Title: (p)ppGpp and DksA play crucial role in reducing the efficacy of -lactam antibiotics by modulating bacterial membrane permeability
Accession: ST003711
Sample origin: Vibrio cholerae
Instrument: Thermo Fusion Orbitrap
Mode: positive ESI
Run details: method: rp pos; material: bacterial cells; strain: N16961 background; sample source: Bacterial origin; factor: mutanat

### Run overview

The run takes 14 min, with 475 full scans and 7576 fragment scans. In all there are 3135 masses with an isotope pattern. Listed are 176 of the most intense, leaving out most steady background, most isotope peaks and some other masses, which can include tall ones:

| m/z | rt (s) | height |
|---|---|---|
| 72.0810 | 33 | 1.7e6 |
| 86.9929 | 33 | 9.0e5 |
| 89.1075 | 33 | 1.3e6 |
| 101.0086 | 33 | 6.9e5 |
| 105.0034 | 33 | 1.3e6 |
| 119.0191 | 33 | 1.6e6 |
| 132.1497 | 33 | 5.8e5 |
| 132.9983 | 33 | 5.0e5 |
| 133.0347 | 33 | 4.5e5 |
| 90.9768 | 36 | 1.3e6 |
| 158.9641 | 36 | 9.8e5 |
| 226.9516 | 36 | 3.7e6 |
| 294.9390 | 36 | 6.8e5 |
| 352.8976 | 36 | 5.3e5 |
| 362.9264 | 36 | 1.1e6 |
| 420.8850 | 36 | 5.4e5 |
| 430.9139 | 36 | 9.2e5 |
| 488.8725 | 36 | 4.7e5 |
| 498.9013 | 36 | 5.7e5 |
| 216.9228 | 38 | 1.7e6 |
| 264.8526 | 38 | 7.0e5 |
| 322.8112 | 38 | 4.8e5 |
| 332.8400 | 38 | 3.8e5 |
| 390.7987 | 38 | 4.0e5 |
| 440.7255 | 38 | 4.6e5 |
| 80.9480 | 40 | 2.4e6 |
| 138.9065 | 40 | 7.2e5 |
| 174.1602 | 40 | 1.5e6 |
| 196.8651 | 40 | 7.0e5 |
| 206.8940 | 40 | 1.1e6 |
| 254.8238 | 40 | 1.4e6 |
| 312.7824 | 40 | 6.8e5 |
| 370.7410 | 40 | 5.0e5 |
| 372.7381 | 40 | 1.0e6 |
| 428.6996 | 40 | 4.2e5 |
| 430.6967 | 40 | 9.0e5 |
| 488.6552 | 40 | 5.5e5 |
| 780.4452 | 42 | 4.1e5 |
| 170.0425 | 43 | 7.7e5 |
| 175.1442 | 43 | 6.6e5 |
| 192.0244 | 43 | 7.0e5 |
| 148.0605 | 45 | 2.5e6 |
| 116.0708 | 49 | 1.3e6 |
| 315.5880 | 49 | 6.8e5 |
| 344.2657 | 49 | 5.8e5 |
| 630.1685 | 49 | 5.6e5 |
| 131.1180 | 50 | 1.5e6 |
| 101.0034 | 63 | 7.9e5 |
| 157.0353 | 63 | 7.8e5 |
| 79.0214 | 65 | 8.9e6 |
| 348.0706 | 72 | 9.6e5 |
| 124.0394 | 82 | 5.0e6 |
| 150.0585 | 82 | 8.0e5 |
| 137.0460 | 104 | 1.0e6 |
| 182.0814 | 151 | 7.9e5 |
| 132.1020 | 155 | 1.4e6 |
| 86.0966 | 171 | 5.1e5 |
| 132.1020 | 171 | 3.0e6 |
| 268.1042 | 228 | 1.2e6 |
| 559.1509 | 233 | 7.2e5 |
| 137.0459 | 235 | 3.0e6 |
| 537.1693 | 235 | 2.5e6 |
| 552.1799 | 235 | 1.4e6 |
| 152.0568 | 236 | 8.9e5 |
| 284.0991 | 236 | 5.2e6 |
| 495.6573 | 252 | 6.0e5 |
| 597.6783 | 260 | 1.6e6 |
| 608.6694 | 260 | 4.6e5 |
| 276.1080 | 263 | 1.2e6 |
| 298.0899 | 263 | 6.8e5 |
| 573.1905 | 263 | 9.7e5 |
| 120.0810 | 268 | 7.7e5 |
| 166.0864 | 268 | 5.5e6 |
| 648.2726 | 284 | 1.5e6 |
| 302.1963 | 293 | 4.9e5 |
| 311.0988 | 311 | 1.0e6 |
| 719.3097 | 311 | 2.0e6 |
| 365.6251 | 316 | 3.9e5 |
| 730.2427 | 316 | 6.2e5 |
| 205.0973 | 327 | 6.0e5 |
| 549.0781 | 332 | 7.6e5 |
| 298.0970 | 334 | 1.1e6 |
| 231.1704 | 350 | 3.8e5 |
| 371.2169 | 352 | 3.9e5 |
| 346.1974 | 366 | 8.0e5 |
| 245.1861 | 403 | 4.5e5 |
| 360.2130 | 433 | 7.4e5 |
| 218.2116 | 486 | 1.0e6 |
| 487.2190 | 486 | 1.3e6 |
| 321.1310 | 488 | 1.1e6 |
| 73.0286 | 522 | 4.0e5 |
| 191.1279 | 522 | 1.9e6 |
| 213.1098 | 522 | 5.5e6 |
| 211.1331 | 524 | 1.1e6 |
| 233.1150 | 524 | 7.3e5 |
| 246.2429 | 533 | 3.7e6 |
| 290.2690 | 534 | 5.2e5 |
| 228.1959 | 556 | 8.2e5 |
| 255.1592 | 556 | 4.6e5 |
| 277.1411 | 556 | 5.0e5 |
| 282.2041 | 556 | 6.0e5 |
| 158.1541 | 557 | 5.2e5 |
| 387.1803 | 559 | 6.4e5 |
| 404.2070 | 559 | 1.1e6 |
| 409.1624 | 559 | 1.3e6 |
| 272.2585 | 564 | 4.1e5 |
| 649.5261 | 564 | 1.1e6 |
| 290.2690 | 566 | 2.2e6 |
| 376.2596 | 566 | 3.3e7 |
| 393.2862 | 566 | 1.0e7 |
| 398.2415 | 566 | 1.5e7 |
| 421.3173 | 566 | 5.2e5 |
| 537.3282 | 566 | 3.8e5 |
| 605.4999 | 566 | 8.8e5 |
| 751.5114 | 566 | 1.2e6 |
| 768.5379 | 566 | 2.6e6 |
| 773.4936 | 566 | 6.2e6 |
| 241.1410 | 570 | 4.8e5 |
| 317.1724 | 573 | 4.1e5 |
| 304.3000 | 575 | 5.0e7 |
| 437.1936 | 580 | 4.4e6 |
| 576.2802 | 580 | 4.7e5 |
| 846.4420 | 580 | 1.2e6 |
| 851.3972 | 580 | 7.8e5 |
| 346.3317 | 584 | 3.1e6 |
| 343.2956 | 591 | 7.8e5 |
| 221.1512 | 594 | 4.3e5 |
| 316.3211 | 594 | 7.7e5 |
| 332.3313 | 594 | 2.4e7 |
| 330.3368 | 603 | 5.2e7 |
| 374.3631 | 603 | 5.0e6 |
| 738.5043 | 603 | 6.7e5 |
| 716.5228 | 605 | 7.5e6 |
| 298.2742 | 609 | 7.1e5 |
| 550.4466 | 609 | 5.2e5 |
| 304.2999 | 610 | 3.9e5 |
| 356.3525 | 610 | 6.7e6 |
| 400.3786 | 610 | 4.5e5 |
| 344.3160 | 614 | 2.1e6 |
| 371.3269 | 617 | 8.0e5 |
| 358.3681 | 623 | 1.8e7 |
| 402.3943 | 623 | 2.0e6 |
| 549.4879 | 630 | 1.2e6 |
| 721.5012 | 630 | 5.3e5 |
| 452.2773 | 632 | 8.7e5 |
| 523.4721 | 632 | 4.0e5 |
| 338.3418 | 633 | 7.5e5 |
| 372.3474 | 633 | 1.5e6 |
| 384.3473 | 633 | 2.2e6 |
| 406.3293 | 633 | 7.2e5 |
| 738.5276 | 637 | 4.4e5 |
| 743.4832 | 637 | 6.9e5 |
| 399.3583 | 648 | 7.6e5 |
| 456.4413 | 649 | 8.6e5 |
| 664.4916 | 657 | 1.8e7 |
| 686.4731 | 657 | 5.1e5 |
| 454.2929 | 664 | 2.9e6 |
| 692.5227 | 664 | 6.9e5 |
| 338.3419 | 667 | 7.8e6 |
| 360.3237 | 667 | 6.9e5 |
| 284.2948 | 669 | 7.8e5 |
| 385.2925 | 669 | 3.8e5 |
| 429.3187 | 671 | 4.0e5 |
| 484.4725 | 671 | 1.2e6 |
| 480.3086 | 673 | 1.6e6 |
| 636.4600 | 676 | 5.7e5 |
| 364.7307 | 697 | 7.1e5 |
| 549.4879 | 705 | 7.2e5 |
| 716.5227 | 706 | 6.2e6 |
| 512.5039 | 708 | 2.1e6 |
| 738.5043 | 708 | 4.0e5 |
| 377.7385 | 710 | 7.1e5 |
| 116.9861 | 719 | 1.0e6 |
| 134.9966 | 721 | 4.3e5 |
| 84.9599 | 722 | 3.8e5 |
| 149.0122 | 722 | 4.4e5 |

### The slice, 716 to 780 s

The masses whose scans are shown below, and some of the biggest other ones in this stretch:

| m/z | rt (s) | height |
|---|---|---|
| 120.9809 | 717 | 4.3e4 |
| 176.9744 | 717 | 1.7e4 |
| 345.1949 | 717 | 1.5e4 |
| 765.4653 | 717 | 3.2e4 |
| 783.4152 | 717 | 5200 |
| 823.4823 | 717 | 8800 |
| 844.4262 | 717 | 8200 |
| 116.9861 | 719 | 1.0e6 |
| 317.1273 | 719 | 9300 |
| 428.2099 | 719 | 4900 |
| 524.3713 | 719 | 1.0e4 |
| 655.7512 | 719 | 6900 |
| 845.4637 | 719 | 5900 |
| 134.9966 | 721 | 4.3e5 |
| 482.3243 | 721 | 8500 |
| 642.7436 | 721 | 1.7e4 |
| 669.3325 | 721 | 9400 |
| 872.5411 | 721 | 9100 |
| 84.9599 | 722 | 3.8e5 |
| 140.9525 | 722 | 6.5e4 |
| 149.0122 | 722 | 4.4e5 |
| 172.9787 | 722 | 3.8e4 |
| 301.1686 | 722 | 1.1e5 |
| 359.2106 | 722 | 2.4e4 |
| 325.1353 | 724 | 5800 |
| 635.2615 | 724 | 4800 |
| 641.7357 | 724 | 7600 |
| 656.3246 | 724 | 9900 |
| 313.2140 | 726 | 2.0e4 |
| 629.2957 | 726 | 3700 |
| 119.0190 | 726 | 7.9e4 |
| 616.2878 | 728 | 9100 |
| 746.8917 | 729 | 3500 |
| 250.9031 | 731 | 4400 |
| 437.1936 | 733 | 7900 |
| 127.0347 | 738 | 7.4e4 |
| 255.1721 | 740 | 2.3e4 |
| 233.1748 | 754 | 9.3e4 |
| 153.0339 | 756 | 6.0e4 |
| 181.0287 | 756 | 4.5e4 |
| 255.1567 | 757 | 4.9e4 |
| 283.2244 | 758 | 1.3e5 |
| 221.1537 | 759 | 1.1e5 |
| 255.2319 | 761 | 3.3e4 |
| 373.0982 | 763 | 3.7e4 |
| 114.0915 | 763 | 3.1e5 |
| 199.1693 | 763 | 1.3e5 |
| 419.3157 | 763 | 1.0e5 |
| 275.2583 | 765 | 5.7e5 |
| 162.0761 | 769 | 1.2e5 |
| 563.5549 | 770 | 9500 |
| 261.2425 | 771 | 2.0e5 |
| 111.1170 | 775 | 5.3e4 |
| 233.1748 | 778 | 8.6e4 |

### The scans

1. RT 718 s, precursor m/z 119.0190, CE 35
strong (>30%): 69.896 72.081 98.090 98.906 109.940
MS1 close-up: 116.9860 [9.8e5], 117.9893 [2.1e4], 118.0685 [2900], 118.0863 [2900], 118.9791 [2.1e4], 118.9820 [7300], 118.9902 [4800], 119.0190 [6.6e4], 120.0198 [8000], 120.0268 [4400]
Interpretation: Likely inorganic or metal-containing ion.

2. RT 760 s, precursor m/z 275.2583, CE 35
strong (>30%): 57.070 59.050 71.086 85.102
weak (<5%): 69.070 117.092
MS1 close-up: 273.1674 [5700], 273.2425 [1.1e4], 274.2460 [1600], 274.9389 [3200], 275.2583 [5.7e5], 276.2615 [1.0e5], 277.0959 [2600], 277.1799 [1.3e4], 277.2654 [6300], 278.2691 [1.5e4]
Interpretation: Likely formula C16H34O3 ([M+H]+, ion C16H35O3+).
Chance of each structure for C16H34O3 [M+H]+: 1-(1-decoxypropan-2-yloxy)propan-2-ol, CCCCCCCCCCOCC(C)OCC(C)O, p=11%; CC(C)CCCC(C)CCOCC(C)OCC(C)O (in silico), p=8%; other, p=81%
Annotated peaks: m/z 85.102 C6H13+; m/z 71.086 C5H11+; m/z 59.050 C3H7O+; m/z 57.070 C4H9+

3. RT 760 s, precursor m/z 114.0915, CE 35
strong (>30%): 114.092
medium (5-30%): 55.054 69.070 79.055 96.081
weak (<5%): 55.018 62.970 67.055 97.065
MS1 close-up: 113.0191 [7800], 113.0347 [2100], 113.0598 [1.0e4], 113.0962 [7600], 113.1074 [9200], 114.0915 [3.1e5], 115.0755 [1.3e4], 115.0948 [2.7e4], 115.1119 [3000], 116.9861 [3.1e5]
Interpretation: Composition C6H12NO+; not identified further.
Annotated peaks: m/z 114.092 precursor; m/z 97.065 C6H9O+ (NH3 lost); m/z 96.081 C6H10N+ (H2O lost); m/z 79.055 C6H7+ (H2O + NH3 lost); m/z 69.070 C5H9+ (CH3NO lost); m/z 67.055 C5H7+ (CH5NO lost); m/z 55.054 C4H7+ (C2H5NO lost); m/z 55.018 C3H3O+ (C3H9N lost)

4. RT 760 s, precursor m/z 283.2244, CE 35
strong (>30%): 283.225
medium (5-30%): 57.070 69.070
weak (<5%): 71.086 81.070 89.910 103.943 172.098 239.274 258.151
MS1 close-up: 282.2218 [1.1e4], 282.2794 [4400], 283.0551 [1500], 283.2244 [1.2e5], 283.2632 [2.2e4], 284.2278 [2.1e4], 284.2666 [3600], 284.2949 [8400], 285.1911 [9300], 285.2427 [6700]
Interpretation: Likely formula C15H32O3 ([M+Na]+, ion C15H32NaO3+). Class: Organooxygen compounds. Another ion of the same compound would help confirm this.
Annotated peaks: m/z 283.225 precursor; m/z 81.070 C6H9+; m/z 71.086 C5H11+; m/z 69.070 C5H9+; m/z 57.070 C4H9+

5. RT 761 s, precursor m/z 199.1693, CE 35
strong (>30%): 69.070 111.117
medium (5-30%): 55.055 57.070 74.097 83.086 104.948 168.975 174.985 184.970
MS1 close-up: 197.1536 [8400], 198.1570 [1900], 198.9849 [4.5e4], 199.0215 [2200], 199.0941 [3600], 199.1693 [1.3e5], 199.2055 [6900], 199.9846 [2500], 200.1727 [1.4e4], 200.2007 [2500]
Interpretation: Composition C12H23O2+; not identified further.
Annotated peaks: m/z 111.117 C8H15+ (C4H8O2 lost); m/z 83.086 C6H11+; m/z 69.070 C5H9+; m/z 57.070 C4H9+; m/z 55.055 C4H7+

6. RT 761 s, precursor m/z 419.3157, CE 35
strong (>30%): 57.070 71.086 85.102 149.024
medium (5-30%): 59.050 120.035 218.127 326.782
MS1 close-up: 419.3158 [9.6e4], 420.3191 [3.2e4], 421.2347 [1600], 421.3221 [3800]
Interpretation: Formula only (level 4): C26H42O4, [M+H]+.
Annotated peaks: m/z 149.024 C8H5O3+; m/z 85.102 C6H13+; m/z 71.086 C5H11+; m/z 59.050 C3H7O+; m/z 57.070 C4H9+

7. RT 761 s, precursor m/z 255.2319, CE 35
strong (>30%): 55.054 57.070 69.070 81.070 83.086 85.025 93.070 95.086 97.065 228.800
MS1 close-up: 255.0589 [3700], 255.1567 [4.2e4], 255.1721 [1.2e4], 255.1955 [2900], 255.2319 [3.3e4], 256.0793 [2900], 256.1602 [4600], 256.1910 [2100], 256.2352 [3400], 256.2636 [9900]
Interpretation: Composition C16H31O2+; not identified further.
Annotated peaks: m/z 97.065 C6H9O+; m/z 95.086 C7H11+; m/z 93.070 C7H9+; m/z 83.086 C6H11+; m/z 81.070 C6H9+; m/z 69.070 C5H9+; m/z 57.070 C4H9+; m/z 55.054 C4H7+

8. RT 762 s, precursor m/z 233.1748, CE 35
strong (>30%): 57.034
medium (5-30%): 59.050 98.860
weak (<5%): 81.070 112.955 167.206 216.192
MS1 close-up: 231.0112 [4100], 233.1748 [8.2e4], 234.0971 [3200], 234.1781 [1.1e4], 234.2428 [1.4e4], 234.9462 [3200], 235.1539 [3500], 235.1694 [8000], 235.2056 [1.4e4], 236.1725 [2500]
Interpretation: Composition C12H25O4+; not identified further.
Chance of each structure: C=CCOCC(C)OCC(C)OCC(C)O as [M+H]+, p=5%; Tetrapropylene glycol, CC(O)COC(C)COC(C)COC(C)CO as [M+H-H2O]+, p=5%; other, p=90%
Annotated peaks: m/z 81.070 C6H9+; m/z 59.050 C3H7O+; m/z 57.034 C3H5O+

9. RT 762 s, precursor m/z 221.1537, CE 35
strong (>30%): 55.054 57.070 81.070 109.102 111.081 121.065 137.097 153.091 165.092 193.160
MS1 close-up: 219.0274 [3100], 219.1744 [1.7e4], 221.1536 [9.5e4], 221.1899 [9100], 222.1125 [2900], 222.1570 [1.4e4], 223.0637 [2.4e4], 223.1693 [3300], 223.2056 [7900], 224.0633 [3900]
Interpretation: Composition C14H21O2+; not identified further.
Annotated peaks: m/z 193.160 C13H21O+ (CO lost); m/z 165.092 C10H13O2+ (C4H8 lost); m/z 153.091 C9H13O2+ (C5H8 lost); m/z 137.097 C9H13O+ (C5H8O lost); m/z 121.065 C8H9O+; m/z 111.081 C7H11O+; m/z 109.102 C8H13+; m/z 81.070 C6H9+; m/z 57.070 C4H9+; m/z 55.054 C4H7+

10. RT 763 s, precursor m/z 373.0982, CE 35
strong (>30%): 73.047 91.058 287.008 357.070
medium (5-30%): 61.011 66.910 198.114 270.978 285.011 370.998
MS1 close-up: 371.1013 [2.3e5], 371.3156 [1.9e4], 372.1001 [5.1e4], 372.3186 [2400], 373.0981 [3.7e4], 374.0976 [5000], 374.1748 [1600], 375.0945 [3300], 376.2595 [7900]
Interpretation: Likely siloxane background ion.

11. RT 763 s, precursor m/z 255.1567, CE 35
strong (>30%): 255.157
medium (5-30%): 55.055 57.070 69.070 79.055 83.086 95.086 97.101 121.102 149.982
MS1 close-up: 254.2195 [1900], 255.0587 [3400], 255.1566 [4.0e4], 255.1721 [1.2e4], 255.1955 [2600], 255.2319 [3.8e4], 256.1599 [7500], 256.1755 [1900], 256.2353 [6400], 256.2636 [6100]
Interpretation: Composition C12H24NaO4+; not identified further. Another ion of the same compound would help confirm this.
Annotated peaks: m/z 255.157 precursor; m/z 121.102 C9H13+; m/z 97.101 C7H13+; m/z 95.086 C7H11+; m/z 83.086 C6H11+; m/z 79.055 C6H7+; m/z 69.070 C5H9+; m/z 57.070 C4H9+; m/z 55.055 C4H7+

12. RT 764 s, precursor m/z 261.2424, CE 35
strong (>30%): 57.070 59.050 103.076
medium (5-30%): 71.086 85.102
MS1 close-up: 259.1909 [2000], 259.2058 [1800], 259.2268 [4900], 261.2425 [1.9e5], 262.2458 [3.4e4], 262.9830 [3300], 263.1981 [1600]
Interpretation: Likely formula C15H32O3 ([M+H]+, ion C15H33O3+). Class: Organooxygen compounds.
Chance of each structure for C15H32O3 [M+H]+: 1-[2-(2-methoxyethoxy)ethoxy]decane, CCCCCCCCCCOCCOCCOC, p=45%; other, p=55%
Annotated peaks: m/z 103.076 C5H11O2+; m/z 85.102 C6H13+; m/z 71.086 C5H11+; m/z 59.050 C3H7O+; m/z 57.070 C4H9+

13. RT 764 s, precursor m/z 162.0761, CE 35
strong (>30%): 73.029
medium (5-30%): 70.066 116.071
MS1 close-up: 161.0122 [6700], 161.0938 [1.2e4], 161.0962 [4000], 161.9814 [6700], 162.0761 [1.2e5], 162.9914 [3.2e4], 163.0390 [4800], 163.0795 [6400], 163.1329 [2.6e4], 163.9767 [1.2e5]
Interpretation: Composition C6H12NO4+; not identified further.
Annotated peaks: m/z 116.071 C5H10NO2+ (CH2O2 lost); m/z 73.029 C3H5O2+ (C3H7NO2 lost); m/z 70.066 C4H8N+ (C2H4O4 lost)

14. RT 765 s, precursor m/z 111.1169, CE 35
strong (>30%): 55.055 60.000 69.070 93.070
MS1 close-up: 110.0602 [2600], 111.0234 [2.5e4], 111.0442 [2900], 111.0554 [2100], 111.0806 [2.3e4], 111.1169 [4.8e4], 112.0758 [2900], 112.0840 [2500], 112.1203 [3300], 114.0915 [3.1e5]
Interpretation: Composition C8H15+; not identified further.
Annotated peaks: m/z 69.070 C5H9+ (C3H6 lost); m/z 55.055 C4H7+ (C4H8 lost)

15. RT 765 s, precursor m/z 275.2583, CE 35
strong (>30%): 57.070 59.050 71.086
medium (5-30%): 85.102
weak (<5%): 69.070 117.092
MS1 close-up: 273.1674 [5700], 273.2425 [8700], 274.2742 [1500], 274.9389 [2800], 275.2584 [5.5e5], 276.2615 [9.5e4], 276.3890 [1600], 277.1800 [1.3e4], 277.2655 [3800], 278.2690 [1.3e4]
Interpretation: Likely formula C16H34O3 ([M+H]+, ion C16H35O3+).
Chance of each structure for C16H34O3 [M+H]+: 1-(1-decoxypropan-2-yloxy)propan-2-ol, CCCCCCCCCCOCC(C)OCC(C)O, p=11%; CC(C)CCCC(C)CCOCC(C)OCC(C)O (in silico), p=8%; other, p=81%
Annotated peaks: m/z 117.092 C6H13O2+; m/z 85.102 C6H13+; m/z 71.086 C5H11+; m/z 59.050 C3H7O+; m/z 57.070 C4H9+

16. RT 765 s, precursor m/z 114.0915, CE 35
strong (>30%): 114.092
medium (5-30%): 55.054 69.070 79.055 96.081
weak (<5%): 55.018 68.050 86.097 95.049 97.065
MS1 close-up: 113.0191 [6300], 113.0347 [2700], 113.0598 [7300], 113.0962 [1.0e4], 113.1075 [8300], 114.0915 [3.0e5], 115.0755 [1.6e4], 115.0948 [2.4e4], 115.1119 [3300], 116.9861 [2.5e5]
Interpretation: Composition C6H12NO+; not identified further.
Annotated peaks: m/z 114.092 precursor; m/z 97.065 C6H9O+ (NH3 lost); m/z 96.081 C6H10N+ (H2O lost); m/z 86.097 C5H12N+ (CO lost); m/z 79.055 C6H7+ (H2O + NH3 lost); m/z 69.070 C5H9+ (CH3NO lost); m/z 68.050 C4H6N+ (C2H6O lost); m/z 55.054 C4H7+ (C2H5NO lost); m/z 55.018 C3H3O+ (C3H9N lost)

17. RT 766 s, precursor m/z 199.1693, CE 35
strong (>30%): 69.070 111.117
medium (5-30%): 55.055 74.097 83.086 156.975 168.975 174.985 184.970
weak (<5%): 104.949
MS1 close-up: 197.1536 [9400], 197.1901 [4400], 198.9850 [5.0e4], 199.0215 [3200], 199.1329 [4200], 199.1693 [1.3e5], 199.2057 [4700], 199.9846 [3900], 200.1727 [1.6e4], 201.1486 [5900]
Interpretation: Composition C12H23O2+; not identified further.
Annotated peaks: m/z 111.117 C8H15+ (C4H8O2 lost); m/z 83.086 C6H11+; m/z 69.070 C5H9+; m/z 55.055 C4H7+

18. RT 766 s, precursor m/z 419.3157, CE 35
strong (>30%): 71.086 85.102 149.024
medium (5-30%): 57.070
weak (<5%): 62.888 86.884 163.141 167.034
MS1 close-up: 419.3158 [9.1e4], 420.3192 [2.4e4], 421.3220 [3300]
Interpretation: Formula C26H42O4 ([M+H]+), rings plus double bonds: 6. No structure assigned.
Annotated peaks: m/z 167.034 C8H7O4+; m/z 149.024 C8H5O3+; m/z 85.102 C6H13+; m/z 71.086 C5H11+; m/z 57.070 C4H9+

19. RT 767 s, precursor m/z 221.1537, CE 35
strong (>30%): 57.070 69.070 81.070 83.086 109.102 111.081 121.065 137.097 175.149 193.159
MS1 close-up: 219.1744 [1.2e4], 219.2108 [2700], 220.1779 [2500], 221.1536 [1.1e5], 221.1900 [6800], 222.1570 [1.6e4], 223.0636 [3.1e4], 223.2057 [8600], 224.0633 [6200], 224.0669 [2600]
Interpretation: Composition C14H21O2+; not identified further.
Annotated peaks: m/z 193.159 C13H21O+ (CO lost); m/z 175.149 C13H19+ (CH2O2 lost); m/z 137.097 C9H13O+ (C5H8O lost); m/z 121.065 C8H9O+; m/z 111.081 C7H11O+; m/z 109.102 C8H13+; m/z 83.086 C6H11+; m/z 81.070 C6H9+; m/z 69.070 C5H9+; m/z 57.070 C4H9+

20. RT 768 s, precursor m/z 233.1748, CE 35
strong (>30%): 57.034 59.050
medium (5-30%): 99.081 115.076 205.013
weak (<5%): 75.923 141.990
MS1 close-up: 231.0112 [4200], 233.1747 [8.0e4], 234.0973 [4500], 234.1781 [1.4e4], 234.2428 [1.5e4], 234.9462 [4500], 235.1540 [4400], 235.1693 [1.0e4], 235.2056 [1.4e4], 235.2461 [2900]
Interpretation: Composition C12H25O4+; not identified further.
Chance of each structure: C=CCOCC(C)OCC(C)OCC(C)O as [M+H]+, p=15%; Tetrapropylene glycol, CC(O)COC(C)COC(C)COC(C)CO as [M+H-H2O]+, p=5%; other, p=80%
Annotated peaks: m/z 115.076 C6H11O2+; m/z 99.081 C6H11O+; m/z 59.050 C3H7O+; m/z 57.034 C3H5O+

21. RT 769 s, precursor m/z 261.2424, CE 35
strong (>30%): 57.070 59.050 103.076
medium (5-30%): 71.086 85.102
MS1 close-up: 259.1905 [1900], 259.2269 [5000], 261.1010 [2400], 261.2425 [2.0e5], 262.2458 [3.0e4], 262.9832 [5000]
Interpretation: Likely formula C15H32O3 ([M+H]+, ion C15H33O3+). Class: Organooxygen compounds.
Chance of each structure for C15H32O3 [M+H]+: 1-[2-(2-methoxyethoxy)ethoxy]decane, CCCCCCCCCCOCCOCCOC, p=45%; other, p=55%
Annotated peaks: m/z 103.076 C5H11O2+; m/z 85.102 C6H13+; m/z 71.086 C5H11+; m/z 59.050 C3H7O+; m/z 57.070 C4H9+

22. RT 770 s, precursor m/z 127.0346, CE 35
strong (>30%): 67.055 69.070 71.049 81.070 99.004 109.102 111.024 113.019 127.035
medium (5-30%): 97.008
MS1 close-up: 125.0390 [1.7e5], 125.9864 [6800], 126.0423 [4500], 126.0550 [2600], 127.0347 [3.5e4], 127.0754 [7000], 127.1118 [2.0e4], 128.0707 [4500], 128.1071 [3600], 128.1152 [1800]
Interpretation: Losses from the precursor: C2H4 to 99.004. By mass alone: 67.055 C5H7+. Formula: undetermined. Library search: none. The spectrum may be mixed.

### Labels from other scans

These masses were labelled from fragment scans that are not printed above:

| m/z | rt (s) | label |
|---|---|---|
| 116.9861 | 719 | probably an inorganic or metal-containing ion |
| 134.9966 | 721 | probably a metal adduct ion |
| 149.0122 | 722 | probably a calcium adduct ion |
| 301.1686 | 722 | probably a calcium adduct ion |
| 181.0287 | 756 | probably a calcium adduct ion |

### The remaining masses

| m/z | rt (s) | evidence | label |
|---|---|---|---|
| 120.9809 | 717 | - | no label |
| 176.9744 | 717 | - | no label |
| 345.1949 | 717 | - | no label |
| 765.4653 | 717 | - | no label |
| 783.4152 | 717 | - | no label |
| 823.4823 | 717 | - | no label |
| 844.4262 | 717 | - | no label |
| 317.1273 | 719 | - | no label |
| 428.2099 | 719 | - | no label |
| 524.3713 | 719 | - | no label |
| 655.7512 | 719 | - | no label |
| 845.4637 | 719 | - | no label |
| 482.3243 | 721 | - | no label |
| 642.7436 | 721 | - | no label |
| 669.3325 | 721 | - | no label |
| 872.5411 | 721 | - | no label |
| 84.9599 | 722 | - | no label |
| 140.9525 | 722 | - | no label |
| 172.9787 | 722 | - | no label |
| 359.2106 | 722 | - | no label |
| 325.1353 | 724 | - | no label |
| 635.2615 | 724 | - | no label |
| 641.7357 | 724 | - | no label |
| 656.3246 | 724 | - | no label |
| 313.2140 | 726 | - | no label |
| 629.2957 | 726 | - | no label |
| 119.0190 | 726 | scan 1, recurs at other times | probably an inorganic or metal-containing ion (perhaps background, or a peak's tail) |
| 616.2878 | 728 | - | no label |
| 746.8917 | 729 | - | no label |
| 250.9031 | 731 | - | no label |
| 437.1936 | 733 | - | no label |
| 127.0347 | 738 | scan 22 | no label |
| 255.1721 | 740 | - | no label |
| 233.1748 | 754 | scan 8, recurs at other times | C12H25O4+ (perhaps background, or a peak's tail) |
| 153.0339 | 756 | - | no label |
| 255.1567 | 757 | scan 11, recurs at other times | probably C12H24NaO4+ (perhaps background, or a peak's tail) |
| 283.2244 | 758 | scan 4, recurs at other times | probably C15H32O3 [M+Na]+ (perhaps background, or a peak's tail) |
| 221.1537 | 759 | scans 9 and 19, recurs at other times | C14H21O2+ (perhaps background, or a peak's tail) |
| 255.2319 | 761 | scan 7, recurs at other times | C16H31O2+ (perhaps background, or a peak's tail) |
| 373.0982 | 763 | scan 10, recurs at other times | probably a siloxane background ion (perhaps background, or a peak's tail) |
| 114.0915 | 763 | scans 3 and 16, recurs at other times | C6H12NO+ (perhaps background, or a peak's tail) |
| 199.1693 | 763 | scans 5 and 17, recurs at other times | C12H23O2+ (perhaps background, or a peak's tail) |
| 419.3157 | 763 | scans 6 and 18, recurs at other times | probably C26H42O4 [M+H]+ (perhaps background, or a peak's tail) |
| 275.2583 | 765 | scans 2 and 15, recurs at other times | probably C16H34O3 [M+H]+ (perhaps background, or a peak's tail) |
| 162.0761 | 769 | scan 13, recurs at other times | C6H12NO4+ (perhaps background, or a peak's tail) |
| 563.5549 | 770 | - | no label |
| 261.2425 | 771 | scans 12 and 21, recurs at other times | probably C15H32O3 [M+H]+ (perhaps background, or a peak's tail) |
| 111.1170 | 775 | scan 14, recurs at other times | C8H15+ (perhaps background, or a peak's tail) |
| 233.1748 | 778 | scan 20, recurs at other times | C12H25O4+ (perhaps background, or a peak's tail) |